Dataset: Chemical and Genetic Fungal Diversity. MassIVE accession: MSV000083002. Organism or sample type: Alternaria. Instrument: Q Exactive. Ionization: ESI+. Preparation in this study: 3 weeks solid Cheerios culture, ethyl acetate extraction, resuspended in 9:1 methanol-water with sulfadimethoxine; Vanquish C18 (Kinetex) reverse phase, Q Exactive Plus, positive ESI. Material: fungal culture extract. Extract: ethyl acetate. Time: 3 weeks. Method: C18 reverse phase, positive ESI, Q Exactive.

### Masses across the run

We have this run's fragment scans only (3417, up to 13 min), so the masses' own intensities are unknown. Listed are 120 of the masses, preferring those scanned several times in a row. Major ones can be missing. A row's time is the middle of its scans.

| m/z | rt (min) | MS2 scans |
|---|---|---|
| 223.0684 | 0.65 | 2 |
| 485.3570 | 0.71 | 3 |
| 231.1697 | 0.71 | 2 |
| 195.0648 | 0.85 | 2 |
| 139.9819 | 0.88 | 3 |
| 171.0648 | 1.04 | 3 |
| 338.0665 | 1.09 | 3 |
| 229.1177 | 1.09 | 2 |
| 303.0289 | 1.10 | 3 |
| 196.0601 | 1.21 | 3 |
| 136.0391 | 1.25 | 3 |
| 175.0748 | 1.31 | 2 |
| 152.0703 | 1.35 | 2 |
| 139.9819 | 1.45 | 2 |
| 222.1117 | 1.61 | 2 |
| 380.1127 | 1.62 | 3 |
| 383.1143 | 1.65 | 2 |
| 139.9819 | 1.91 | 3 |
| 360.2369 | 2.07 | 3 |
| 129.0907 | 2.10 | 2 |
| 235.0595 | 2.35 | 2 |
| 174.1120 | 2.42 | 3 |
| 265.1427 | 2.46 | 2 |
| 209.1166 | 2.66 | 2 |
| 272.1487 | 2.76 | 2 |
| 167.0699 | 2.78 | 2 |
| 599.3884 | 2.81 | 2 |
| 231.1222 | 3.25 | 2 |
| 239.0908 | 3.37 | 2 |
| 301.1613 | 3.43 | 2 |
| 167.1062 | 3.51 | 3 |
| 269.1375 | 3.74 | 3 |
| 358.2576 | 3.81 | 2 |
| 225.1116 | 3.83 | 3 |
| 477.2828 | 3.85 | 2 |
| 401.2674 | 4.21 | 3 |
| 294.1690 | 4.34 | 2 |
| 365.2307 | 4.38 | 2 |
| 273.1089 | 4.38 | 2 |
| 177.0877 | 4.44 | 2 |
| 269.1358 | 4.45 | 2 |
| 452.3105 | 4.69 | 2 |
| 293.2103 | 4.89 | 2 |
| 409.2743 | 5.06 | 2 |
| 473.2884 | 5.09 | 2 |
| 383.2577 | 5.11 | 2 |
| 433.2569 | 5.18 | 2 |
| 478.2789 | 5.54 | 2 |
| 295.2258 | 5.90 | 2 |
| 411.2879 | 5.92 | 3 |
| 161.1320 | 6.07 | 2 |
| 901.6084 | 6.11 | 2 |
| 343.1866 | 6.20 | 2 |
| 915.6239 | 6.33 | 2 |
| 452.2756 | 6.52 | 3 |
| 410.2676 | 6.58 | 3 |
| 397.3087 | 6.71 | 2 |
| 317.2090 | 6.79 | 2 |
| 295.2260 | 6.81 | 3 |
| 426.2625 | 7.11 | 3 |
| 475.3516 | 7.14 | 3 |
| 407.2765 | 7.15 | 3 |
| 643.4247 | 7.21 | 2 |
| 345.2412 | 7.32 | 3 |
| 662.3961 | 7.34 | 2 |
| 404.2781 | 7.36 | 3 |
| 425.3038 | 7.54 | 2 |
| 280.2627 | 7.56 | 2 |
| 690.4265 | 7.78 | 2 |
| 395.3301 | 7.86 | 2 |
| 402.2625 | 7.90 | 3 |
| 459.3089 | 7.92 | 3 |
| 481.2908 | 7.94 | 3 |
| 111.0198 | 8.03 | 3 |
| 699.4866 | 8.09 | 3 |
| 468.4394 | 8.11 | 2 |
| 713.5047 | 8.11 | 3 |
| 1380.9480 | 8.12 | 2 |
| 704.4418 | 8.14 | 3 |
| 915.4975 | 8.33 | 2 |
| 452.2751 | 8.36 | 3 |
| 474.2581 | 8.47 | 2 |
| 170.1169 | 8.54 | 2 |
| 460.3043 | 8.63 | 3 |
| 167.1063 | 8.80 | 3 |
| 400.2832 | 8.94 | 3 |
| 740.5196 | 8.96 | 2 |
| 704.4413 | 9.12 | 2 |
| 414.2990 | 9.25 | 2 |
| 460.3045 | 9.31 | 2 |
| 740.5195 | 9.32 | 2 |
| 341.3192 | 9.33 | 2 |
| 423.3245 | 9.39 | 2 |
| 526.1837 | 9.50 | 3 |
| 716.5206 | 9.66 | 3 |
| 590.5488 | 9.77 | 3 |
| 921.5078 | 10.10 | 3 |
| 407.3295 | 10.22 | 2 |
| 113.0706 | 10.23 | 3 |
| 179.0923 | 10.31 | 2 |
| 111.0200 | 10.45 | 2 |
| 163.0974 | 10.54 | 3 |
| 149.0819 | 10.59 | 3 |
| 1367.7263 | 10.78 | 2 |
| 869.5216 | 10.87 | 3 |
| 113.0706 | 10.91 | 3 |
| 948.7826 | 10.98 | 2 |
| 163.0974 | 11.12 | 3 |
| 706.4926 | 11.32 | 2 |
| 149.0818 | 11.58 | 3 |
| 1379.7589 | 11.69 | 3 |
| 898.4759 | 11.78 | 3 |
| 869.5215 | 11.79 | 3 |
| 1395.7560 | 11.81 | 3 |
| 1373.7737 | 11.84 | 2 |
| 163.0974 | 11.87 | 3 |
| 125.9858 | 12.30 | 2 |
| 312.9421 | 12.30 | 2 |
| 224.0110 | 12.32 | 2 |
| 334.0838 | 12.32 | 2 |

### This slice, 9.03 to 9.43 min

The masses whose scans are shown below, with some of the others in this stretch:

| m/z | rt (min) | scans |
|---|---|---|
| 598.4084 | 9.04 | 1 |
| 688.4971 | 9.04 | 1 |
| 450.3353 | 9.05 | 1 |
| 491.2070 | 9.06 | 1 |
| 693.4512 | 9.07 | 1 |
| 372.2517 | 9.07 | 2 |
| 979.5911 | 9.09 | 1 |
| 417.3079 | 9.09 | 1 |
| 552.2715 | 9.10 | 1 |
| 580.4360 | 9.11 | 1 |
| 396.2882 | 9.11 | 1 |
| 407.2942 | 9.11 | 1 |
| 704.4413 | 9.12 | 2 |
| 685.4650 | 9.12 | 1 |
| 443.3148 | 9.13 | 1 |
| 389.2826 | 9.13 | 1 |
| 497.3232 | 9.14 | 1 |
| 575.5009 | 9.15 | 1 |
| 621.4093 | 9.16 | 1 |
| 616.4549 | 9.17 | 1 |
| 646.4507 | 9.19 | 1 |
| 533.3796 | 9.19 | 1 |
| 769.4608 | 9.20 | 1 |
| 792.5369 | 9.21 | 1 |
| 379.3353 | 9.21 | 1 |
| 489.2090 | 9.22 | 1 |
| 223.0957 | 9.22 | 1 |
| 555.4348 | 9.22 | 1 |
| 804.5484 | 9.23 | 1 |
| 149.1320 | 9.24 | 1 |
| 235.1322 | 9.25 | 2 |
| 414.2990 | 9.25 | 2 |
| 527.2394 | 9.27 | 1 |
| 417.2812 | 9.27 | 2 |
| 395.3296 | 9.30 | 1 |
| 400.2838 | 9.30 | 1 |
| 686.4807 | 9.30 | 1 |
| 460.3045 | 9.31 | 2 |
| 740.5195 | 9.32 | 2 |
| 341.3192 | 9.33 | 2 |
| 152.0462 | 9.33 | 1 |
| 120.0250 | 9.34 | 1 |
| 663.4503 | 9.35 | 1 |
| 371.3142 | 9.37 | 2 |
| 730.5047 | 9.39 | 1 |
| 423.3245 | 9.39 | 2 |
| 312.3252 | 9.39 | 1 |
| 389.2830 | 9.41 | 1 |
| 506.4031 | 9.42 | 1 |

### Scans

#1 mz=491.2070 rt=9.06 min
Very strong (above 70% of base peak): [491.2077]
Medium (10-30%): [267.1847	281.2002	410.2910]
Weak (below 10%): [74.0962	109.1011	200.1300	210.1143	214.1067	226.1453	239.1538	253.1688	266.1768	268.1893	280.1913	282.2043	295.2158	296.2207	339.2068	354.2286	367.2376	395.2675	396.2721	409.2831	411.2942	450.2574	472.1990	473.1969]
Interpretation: Precursor loses H2O to 473.1969. By mass alone: 109.1011 C8H13+, 74.0962 C4H12N+.

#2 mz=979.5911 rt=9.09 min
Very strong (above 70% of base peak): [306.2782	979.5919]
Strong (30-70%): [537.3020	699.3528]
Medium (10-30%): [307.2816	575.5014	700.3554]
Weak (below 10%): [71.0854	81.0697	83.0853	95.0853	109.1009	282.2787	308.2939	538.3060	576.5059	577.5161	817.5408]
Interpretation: By mass alone: 109.1009 C8H13+, 95.0853 C7H11+, 83.0853 C6H11+, 81.0697 C6H9+.

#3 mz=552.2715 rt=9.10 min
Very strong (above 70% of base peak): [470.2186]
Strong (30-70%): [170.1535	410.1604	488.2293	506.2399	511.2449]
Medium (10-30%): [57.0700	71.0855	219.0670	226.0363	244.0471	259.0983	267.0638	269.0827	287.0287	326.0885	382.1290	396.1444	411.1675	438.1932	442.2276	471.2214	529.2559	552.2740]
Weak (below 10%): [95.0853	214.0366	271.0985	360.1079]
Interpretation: By mass alone: 170.1535 C10H20NO+, 95.0853 C7H11+, 71.0855 C5H11+, 57.0700 C4H9+.

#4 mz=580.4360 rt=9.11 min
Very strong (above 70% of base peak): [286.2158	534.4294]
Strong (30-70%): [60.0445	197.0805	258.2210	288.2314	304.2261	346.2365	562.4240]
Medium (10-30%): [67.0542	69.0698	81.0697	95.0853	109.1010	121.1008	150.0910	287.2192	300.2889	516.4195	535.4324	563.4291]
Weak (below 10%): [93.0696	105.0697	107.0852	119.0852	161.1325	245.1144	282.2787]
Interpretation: Tentative composition C37H58NO4+.
Annotated peaks: 60.0445 = C2H6NO+ | 67.0542 = C5H7+ | 69.0698 = C5H9+ | 81.0697 = C6H9+ | 93.0696 = C7H9+ | 95.0853 = C7H11+ | 105.0697 = C8H9+ | 107.0852 = C8H11+ | 109.1010 = C8H13+ | 119.0852 = C9H11+ | 150.0910 = C9H12NO+ | 161.1325 = C12H17+ | 197.0805 = C10H13O4+ | 258.2210 = C18H28N+ | 282.2787 = C18H36NO+ | 286.2158 = C19H28NO+ | 288.2314 = C19H30NO+ | 300.2889 = C18H38NO2+ | 304.2261 = C19H30NO2+ | 346.2365 = C21H32NO3+ | 516.4195 = C36H54NO+ (CH2O2 + H2O lost) | 534.4294 = C36H56NO2+ (CH2O2 lost) | 562.4240 = C37H56NO3+ (H2O lost)

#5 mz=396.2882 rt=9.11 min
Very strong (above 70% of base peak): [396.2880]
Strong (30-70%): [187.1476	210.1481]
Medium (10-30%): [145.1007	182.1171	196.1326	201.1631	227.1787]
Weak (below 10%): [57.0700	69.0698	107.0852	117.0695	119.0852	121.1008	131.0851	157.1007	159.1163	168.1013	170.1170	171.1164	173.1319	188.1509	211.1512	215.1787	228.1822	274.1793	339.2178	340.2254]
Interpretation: Precursor loses C4H8 to 340.2254. Candidate ion formulas, none certain: C26H38NO2+ 0.88. Assuming C26H38NO2+: peaks explained: 340.2254 C22H30NO2+, 274.1793 C17H24NO2+, 227.1787 C17H23+, 215.1787 C16H23+, 210.1481 C12H20NO2+, 201.1631 C15H21+, 196.1326 C11H18NO2+, 187.1476 C14H19+, 182.1171 C10H16NO2+, 173.1319 C13H17+, 171.1164 C13H15+, 170.1170 C9H16NO2+, 168.1013 C9H14NO2+, 159.1163 C12H15+, 157.1007 C12H13+, 145.1007 C11H13+, 131.0851 C10H11+, 119.0852 C9H11+, 117.0695 C9H9+, 107.0852 C8H11+, 69.0698 C5H9+, 57.0700 C4H9+.

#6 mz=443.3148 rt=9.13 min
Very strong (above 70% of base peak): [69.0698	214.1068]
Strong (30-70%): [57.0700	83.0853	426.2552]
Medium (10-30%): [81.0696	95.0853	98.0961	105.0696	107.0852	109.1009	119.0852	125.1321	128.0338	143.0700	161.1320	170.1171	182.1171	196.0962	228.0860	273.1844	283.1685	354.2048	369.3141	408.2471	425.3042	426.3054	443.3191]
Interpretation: Tentative composition C28H43O4+.
Annotated peaks: 57.0700 = C4H9+ | 69.0698 = C5H9+ | 81.0696 = C6H9+ | 83.0853 = C6H11+ | 95.0853 = C7H11+ | 105.0696 = C8H9+ | 107.0852 = C8H11+ | 109.1009 = C8H13+ | 119.0852 = C9H11+ | 125.1321 = C9H17+ | 143.0700 = C7H11O3+ | 161.1320 = C12H17+ | 273.1844 = C18H25O2+ | 283.1685 = C19H23O2+ | 369.3141 = C26H41O+ (C2H2O3 lost) | 425.3042 = C28H41O3+ (H2O lost) | 443.3191 = precursor

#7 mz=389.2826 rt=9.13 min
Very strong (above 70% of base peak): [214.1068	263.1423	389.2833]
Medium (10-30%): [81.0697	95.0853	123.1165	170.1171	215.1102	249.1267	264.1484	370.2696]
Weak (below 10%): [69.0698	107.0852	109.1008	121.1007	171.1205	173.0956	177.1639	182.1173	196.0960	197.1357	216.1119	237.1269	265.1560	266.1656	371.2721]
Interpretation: Tentative composition C28H37O+. This ion alone may not settle the call.

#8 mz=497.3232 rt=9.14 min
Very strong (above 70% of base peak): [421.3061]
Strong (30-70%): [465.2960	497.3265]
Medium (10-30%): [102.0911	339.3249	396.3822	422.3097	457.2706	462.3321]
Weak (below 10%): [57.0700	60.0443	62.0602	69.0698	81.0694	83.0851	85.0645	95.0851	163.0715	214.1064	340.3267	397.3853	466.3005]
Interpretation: Precursor loses CH4O to 465.2960. By mass alone: 102.0911 C5H12NO+, 83.0851 C6H11+, 81.0694 C6H9+, 69.0698 C5H9+, 62.0602 C2H8NO+, 60.0443 C2H6NO+, 57.0700 C4H9+.

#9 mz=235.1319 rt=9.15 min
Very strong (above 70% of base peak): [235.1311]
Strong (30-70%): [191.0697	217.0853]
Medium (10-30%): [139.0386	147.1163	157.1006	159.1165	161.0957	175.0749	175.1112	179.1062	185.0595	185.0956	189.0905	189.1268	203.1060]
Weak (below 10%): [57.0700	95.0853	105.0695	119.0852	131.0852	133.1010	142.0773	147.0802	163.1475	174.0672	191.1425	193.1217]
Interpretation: Composition C14H19O3+; not identified further. Likely class: Pyrans.
Possible structures for C14H18O3 [M+H]+ (probability): Phomenin B, CC=C(C)C=C(C)c1cc(OC)c(C)c(=O)o1, p=11% | CC=C(C)C=C(C)c1oc(=O)cc(OC)c1C, p=7% | other, p=82%
Annotated peaks: 57.0700 = C4H9+ | 95.0853 = C7H11+ | 105.0695 = C8H9+ | 119.0852 = C9H11+ | 131.0852 = C10H11+ | 133.1010 = C10H13+ | 139.0386 = C7H7O3+ (C7H12 lost) | 142.0773 = C11H10+• | 147.0802 = C10H11O+ (C4H8O2 lost) | 147.1163 = C11H15+ (C3H4O3 lost) | 157.1006 = C12H13+ (C2H6O3 lost) | 159.1165 = C12H15+ (C2H4O3 lost) | 161.0957 = C11H13O+ (C3H6O2 lost) | 163.1475 = C12H19+ (C2O3 lost) | 174.0672 = C11H10O2+• | 175.0749 = C11H11O2+ (C3H8O lost) | 175.1112 = C12H15O+ (C2H4O2 lost) | 179.1062 = C11H15O2+ (C3H4O lost) | 185.0956 = C13H13O+ | 189.0905 = C12H13O2+ (C2H6O lost) | 189.1268 = C13H17O+ (CH2O2 lost) | 191.0697 = C11H11O3+ (C3H8 lost) | 191.1425 = C13H19O+ (CO2 lost) | 193.1217 = C12H17O2+ (C2H2O lost) | 203.1060 = C13H15O2+ (CH4O lost) | 235.1311 = precursor

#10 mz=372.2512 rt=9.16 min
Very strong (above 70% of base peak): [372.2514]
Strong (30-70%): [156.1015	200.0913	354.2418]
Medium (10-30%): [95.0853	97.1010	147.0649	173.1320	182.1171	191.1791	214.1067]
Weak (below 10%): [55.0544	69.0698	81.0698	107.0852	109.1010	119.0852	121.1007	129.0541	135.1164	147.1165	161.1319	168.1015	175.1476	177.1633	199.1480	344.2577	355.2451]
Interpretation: Precursor loses H2O to 354.2418. By mass alone: 173.1320 C13H17+, 161.1319 C12H17+, 156.1015 C8H14NO2+, 147.1165 C11H15+, 147.0649 C6H11O4+, 135.1164 C10H15+, 129.0541 C6H9O3+, 119.0852 C9H11+, 109.1010 C8H13+, 107.0852 C8H11+, 97.1010 C7H13+, 95.0853 C7H11+, 81.0698 C6H9+, 69.0698 C5H9+, 55.0544 C4H7+.

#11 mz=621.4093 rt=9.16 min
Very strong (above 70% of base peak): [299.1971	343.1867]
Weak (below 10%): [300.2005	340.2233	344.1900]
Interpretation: C37H58NaO6+; most likely C37H58O6 as [M+Na]+. No structure assigned. This ion alone may not settle the call.
Annotated peaks: 299.1971 = C18H28NaO2+ | 343.1867 = C19H28NaO4+

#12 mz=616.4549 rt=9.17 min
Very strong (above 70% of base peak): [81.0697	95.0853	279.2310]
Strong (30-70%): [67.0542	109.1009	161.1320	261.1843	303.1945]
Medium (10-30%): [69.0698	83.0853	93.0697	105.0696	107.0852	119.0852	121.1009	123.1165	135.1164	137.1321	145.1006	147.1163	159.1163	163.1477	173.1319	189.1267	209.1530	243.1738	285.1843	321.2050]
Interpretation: Comes out with scan 11, and the two masses fit one molecule, C37H58O6, as [M+Na]+ there and [M+NH4]+ here. That would make the ion C37H62NO6+.
Annotated peaks: 67.0542 = C5H7+ | 69.0698 = C5H9+ | 81.0697 = C6H9+ | 83.0853 = C6H11+ | 93.0697 = C7H9+ | 95.0853 = C7H11+ | 105.0696 = C8H9+ | 107.0852 = C8H11+ | 109.1009 = C8H13+ | 119.0852 = C9H11+ | 123.1165 = C9H15+ | 135.1164 = C10H15+ | 137.1321 = C10H17+ | 145.1006 = C11H13+ | 147.1163 = C11H15+ | 159.1163 = C12H15+ | 161.1320 = C12H17+ | 163.1477 = C12H19+ | 173.1319 = C13H17+ | 189.1267 = C13H17O+ | 209.1530 = C13H21O2+ | 243.1738 = C17H23O+ | 261.1843 = C17H25O2+ | 279.2310 = C18H31O2+ | 285.1843 = C19H25O2+ | 303.1945 = C19H27O3+ | 321.2050 = C19H29O4+

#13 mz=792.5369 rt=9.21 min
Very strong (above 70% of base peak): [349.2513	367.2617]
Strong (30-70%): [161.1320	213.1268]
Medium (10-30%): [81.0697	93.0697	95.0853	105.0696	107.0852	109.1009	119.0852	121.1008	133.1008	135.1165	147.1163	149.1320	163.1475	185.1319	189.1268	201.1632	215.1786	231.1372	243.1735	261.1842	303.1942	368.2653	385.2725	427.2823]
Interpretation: By mass alone: 163.1475 C12H19+, 161.1320 C12H17+, 149.1320 C11H17+, 147.1163 C11H15+, 135.1165 C10H15+, 133.1008 C10H13+, 119.0852 C9H11+, 109.1009 C8H13+, 107.0852 C8H11+, 105.0696 C8H9+, 95.0853 C7H11+, 93.0697 C7H9+, 81.0697 C6H9+.

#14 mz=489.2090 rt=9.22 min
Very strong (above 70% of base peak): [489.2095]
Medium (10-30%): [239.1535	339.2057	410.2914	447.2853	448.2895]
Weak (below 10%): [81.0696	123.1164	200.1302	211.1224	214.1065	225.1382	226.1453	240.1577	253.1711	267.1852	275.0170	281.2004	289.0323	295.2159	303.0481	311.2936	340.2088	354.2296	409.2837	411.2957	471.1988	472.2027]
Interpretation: Tentative composition C26H38BrN2O2+.
Annotated peaks: 81.0696 = C6H9+ | 123.1164 = C9H15+ | 200.1302 = C13H16N2+• | 211.1224 = C14H15N2+ | 225.1382 = C15H17N2+ | 226.1453 = C15H18N2+• | 239.1535 = C16H19N2+ | 267.1852 = C18H23N2+ | 275.0170 = C13H12BrN2+ | 281.2004 = C19H25N2+ | 289.0323 = C14H14BrN2+ | 295.2159 = C20H27N2+ | 303.0481 = C15H16BrN2+ | 339.2057 = C21H27N2O2+ | 354.2296 = C22H30N2O2+• | 409.2837 = C26H37N2O2+ (HBr lost) | 410.2914 = C26H38N2O2+• | 471.1988 = C26H36BrN2O+ (H2O lost) | 489.2095 = precursor

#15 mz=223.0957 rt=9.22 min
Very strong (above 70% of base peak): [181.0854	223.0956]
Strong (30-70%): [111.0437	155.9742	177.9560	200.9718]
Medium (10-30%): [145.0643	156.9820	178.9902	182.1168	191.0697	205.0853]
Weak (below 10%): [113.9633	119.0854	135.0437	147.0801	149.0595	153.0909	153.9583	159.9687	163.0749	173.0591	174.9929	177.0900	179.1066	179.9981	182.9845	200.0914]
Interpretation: C12H15O4+; most likely C12H14O4 as [M+H]+. No structure assigned.
Annotated peaks: 111.0437 = C6H7O2+ | 119.0854 = C9H11+ | 135.0437 = C8H7O2+ (C4H8O2 lost) | 145.0643 = C10H9O+ (C2H6O3 lost) | 147.0801 = C10H11O+ (C2H4O3 lost) | 149.0595 = C9H9O2+ (C3H6O2 lost) | 153.0909 = C9H13O2+ (C3H2O2 lost) | 163.0749 = C10H11O2+ (C2H4O2 lost) | 173.0591 = C11H9O2+ | 177.0900 = C11H13O2+ (CH2O2 lost) | 179.1066 = C11H15O2+ (CO2 lost) | 181.0854 = C10H13O3+ (C2H2O lost) | 191.0697 = C11H11O3+ (CH4O lost) | 205.0853 = C12H13O3+ (H2O lost) | 223.0956 = precursor

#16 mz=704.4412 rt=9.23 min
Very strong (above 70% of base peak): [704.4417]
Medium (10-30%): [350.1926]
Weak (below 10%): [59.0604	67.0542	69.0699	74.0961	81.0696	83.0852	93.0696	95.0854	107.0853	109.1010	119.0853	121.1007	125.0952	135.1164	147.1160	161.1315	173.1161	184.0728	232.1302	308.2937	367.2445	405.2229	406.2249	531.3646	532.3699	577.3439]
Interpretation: C36H63N3NaO9+; most likely C36H63N3O9 as [M+Na]+. No structure assigned. This scan alone may not settle the call.
Annotated peaks: 59.0604 = C2H7N2+ | 67.0542 = C5H7+ | 69.0699 = C5H9+ | 74.0961 = C4H12N+ | 81.0696 = C6H9+ | 83.0852 = C6H11+ | 93.0696 = C7H9+ | 95.0854 = C7H11+ | 107.0853 = C8H11+ | 109.1010 = C8H13+ | 119.0853 = C9H11+ | 125.0952 = C8H13O+ | 135.1164 = C10H15+ | 147.1160 = C11H15+ | 161.1315 = C12H17+ | 173.1161 = C9H17O3+ | 232.1302 = C12H19NNaO2+ | 308.2937 = C20H38NO+ | 350.1926 = C17H29NNaO5+ | 367.2445 = C19H36NaO5+ | 577.3439 = C29H50N2NaO8+ | 704.4417 = precursor

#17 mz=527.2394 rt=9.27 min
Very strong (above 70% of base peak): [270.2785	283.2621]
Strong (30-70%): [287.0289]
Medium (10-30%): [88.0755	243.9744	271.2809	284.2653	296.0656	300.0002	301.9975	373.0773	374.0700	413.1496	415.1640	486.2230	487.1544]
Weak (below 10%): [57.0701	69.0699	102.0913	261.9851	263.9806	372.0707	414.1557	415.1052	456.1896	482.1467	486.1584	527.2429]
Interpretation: By mass alone: 102.0913 C5H12NO+, 88.0755 C4H10NO+, 69.0699 C5H9+, 57.0701 C4H9+.

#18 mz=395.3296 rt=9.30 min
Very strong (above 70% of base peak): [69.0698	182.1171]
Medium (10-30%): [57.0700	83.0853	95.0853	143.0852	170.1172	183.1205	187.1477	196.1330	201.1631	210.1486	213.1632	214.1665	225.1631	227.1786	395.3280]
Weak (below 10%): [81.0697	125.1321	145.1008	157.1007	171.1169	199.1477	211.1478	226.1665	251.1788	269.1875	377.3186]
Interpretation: Composition C28H43O+; not identified further.
Possible structures for C28H42O [M+H]+ (probability): CC(C)C(C)C=CC(C)C1CC=C2C3=C(CCC21C)C1(C)CCC(O)CC1=CC3, p=31% | other, p=69%
Annotated peaks: 57.0700 = C4H9+ | 69.0698 = C5H9+ | 81.0697 = C6H9+ | 83.0853 = C6H11+ | 95.0853 = C7H11+ | 125.1321 = C9H17+ | 143.0852 = C11H11+ | 145.1008 = C11H13+ | 157.1007 = C12H13+ | 171.1169 = C13H15+ | 187.1477 = C14H19+ | 199.1477 = C15H19+ | 201.1631 = C15H21+ | 211.1478 = C16H19+ | 213.1632 = C16H21+ | 225.1631 = C17H21+ | 227.1786 = C17H23+ | 251.1788 = C19H23+ | 377.3186 = C28H41+ (H2O lost) | 395.3280 = precursor

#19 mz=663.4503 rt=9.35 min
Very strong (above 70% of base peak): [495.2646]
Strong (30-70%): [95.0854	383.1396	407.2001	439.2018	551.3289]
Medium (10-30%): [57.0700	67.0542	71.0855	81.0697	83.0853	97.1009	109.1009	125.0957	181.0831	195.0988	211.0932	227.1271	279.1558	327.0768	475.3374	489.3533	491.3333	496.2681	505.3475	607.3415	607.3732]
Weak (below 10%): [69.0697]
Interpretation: Composition C42H64O4P+; not identified further. This scan alone may not settle the call.
Possible structures for C42H63O4P [M+H]+ (probability): Tris(2,4-di-tert-butylphenyl)phosphate, CC(C)(C)c1ccc(OP(=O)(Oc2ccc(C(C)(C)C)cc2C(C)(C)C)Oc2ccc(C(C)(C)C)cc2C(C)(C)C)c(C(C)(C)C)c1, p=16% | tris(2,6-ditert-butylphenyl) phosphate, CC(C)(C)c1cccc(C(C)(C)C)c1OP(=O)(Oc1c(C(C)(C)C)cccc1C(C)(C)C)Oc1c(C(C)(C)C)cccc1C(C)(C)C, p=6% | tris(2,5-ditert-butylphenyl) phosphate, CC(C)(C)c1ccc(C(C)(C)C)c(OP(=O)(Oc2cc(C(C)(C)C)ccc2C(C)(C)C)Oc2cc(C(C)(C)C)ccc2C(C)(C)C)c1, p=3% | CC(C)(C)c1cc(OP(=O)(Oc2ccc(C(C)(C)C)cc2C(C)(C)C)Oc2ccc(C(C)(C)C)cc2C(C)(C)C)cc(C(C)(C)C)c1, p=3% | other, p=72%
Annotated peaks: 57.0700 = C4H9+ | 67.0542 = C5H7+ | 69.0697 = C5H9+ | 71.0855 = C5H11+ | 81.0697 = C6H9+ | 83.0853 = C6H11+ | 95.0854 = C7H11+ | 97.1009 = C7H13+ | 109.1009 = C8H13+ | 125.0957 = C8H13O+ | 327.0768 = C18H16O4P+ | 383.1396 = C22H24O4P+ | 439.2018 = C26H32O4P+ | 495.2646 = C30H40O4P+ | 551.3289 = C34H48O4P+

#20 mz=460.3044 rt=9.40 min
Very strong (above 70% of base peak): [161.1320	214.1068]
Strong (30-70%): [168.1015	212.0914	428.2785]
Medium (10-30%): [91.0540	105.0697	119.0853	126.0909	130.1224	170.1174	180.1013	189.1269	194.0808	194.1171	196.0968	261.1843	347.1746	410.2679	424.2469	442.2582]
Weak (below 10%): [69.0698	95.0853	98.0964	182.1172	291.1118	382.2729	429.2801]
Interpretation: C27H42NO5+; most likely C27H41NO5 as [M+H]+. No structure assigned.
Annotated peaks: 69.0698 = C5H9+ | 91.0540 = C7H7+ | 95.0853 = C7H11+ | 98.0964 = C6H12N+ | 105.0697 = C8H9+ | 119.0853 = C9H11+ | 126.0909 = C7H12NO+ | 130.1224 = C7H16NO+ | 161.1320 = C12H17+ | 168.1015 = C9H14NO2+ | 170.1174 = C9H16NO2+ | 180.1013 = C10H14NO2+ | 182.1172 = C10H16NO2+ | 189.1269 = C13H17O+ | 194.0808 = C10H12NO3+ | 194.1171 = C11H16NO2+ | 196.0968 = C10H14NO3+ | 212.0914 = C10H14NO4+ | 214.1068 = C10H16NO4+ | 261.1843 = C17H25O2+ | 382.2729 = C25H36NO2+ (C2H6O3 lost) | 410.2679 = C26H36NO3+ | 428.2785 = C26H38NO4+ (CH4O lost)

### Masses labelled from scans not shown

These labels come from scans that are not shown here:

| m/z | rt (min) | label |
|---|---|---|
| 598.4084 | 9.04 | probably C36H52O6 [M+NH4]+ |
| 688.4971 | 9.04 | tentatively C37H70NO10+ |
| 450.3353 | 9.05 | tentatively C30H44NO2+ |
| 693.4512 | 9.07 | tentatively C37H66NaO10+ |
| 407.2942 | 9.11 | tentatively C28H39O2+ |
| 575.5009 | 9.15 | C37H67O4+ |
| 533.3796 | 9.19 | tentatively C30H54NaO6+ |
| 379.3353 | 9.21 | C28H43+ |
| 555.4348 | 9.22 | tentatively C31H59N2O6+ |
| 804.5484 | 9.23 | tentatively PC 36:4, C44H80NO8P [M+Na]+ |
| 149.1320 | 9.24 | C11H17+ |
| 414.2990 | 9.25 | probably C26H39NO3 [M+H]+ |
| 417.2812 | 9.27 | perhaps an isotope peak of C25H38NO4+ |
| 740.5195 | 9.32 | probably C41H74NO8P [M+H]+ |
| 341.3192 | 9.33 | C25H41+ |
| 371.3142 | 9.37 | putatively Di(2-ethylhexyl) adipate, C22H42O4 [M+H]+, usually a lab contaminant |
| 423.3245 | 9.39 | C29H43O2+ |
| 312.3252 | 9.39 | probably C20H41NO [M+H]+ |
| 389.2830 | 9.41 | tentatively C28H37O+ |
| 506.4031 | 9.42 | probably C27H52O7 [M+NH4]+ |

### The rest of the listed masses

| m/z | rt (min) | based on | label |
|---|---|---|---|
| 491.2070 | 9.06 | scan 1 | unassigned |
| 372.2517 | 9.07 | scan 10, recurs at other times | unassigned (perhaps background, or a peak's tail) |
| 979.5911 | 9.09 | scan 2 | unassigned |
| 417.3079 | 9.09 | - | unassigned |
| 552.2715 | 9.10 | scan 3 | unassigned |
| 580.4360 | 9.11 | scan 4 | tentatively C37H58NO4+ |
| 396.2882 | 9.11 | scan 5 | unassigned |
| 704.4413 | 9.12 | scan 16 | probably C36H63N3O9 [M+Na]+ |
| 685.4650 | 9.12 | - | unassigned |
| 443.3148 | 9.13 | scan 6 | tentatively C28H43O4+ |
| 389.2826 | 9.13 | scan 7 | tentatively C28H37O+ |
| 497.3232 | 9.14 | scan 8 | unassigned |
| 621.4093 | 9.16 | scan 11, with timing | probably [M+Na]+ of the molecule that gives 616.4549 (C37H58O6) |
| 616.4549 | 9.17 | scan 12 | probably C37H58O6 [M+NH4]+ |
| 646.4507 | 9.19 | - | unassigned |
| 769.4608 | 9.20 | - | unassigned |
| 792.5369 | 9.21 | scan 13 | unassigned |
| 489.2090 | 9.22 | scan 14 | tentatively C26H38BrN2O2+ |
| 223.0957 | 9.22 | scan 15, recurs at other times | probably C12H14O4 [M+H]+ (perhaps background, or a peak's tail) |
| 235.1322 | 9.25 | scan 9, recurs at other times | C14H19O3+ (perhaps background, or a peak's tail) |
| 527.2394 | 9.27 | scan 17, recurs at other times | unassigned (perhaps background, or a peak's tail) |
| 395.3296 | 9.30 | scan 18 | C28H43O+ |
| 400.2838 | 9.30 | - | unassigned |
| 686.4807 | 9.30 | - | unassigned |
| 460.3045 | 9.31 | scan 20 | probably C27H41NO5 [M+H]+ |
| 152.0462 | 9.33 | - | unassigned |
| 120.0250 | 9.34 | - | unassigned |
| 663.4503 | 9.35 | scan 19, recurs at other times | probably C42H64O4P+ (perhaps background, or a peak's tail) |
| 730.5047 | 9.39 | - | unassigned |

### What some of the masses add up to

- At 9.17 min, 2 masses probably come from one molecule, C37H58O6: 616.4549 [M+NH4]+ and 621.4093 [M+Na]+.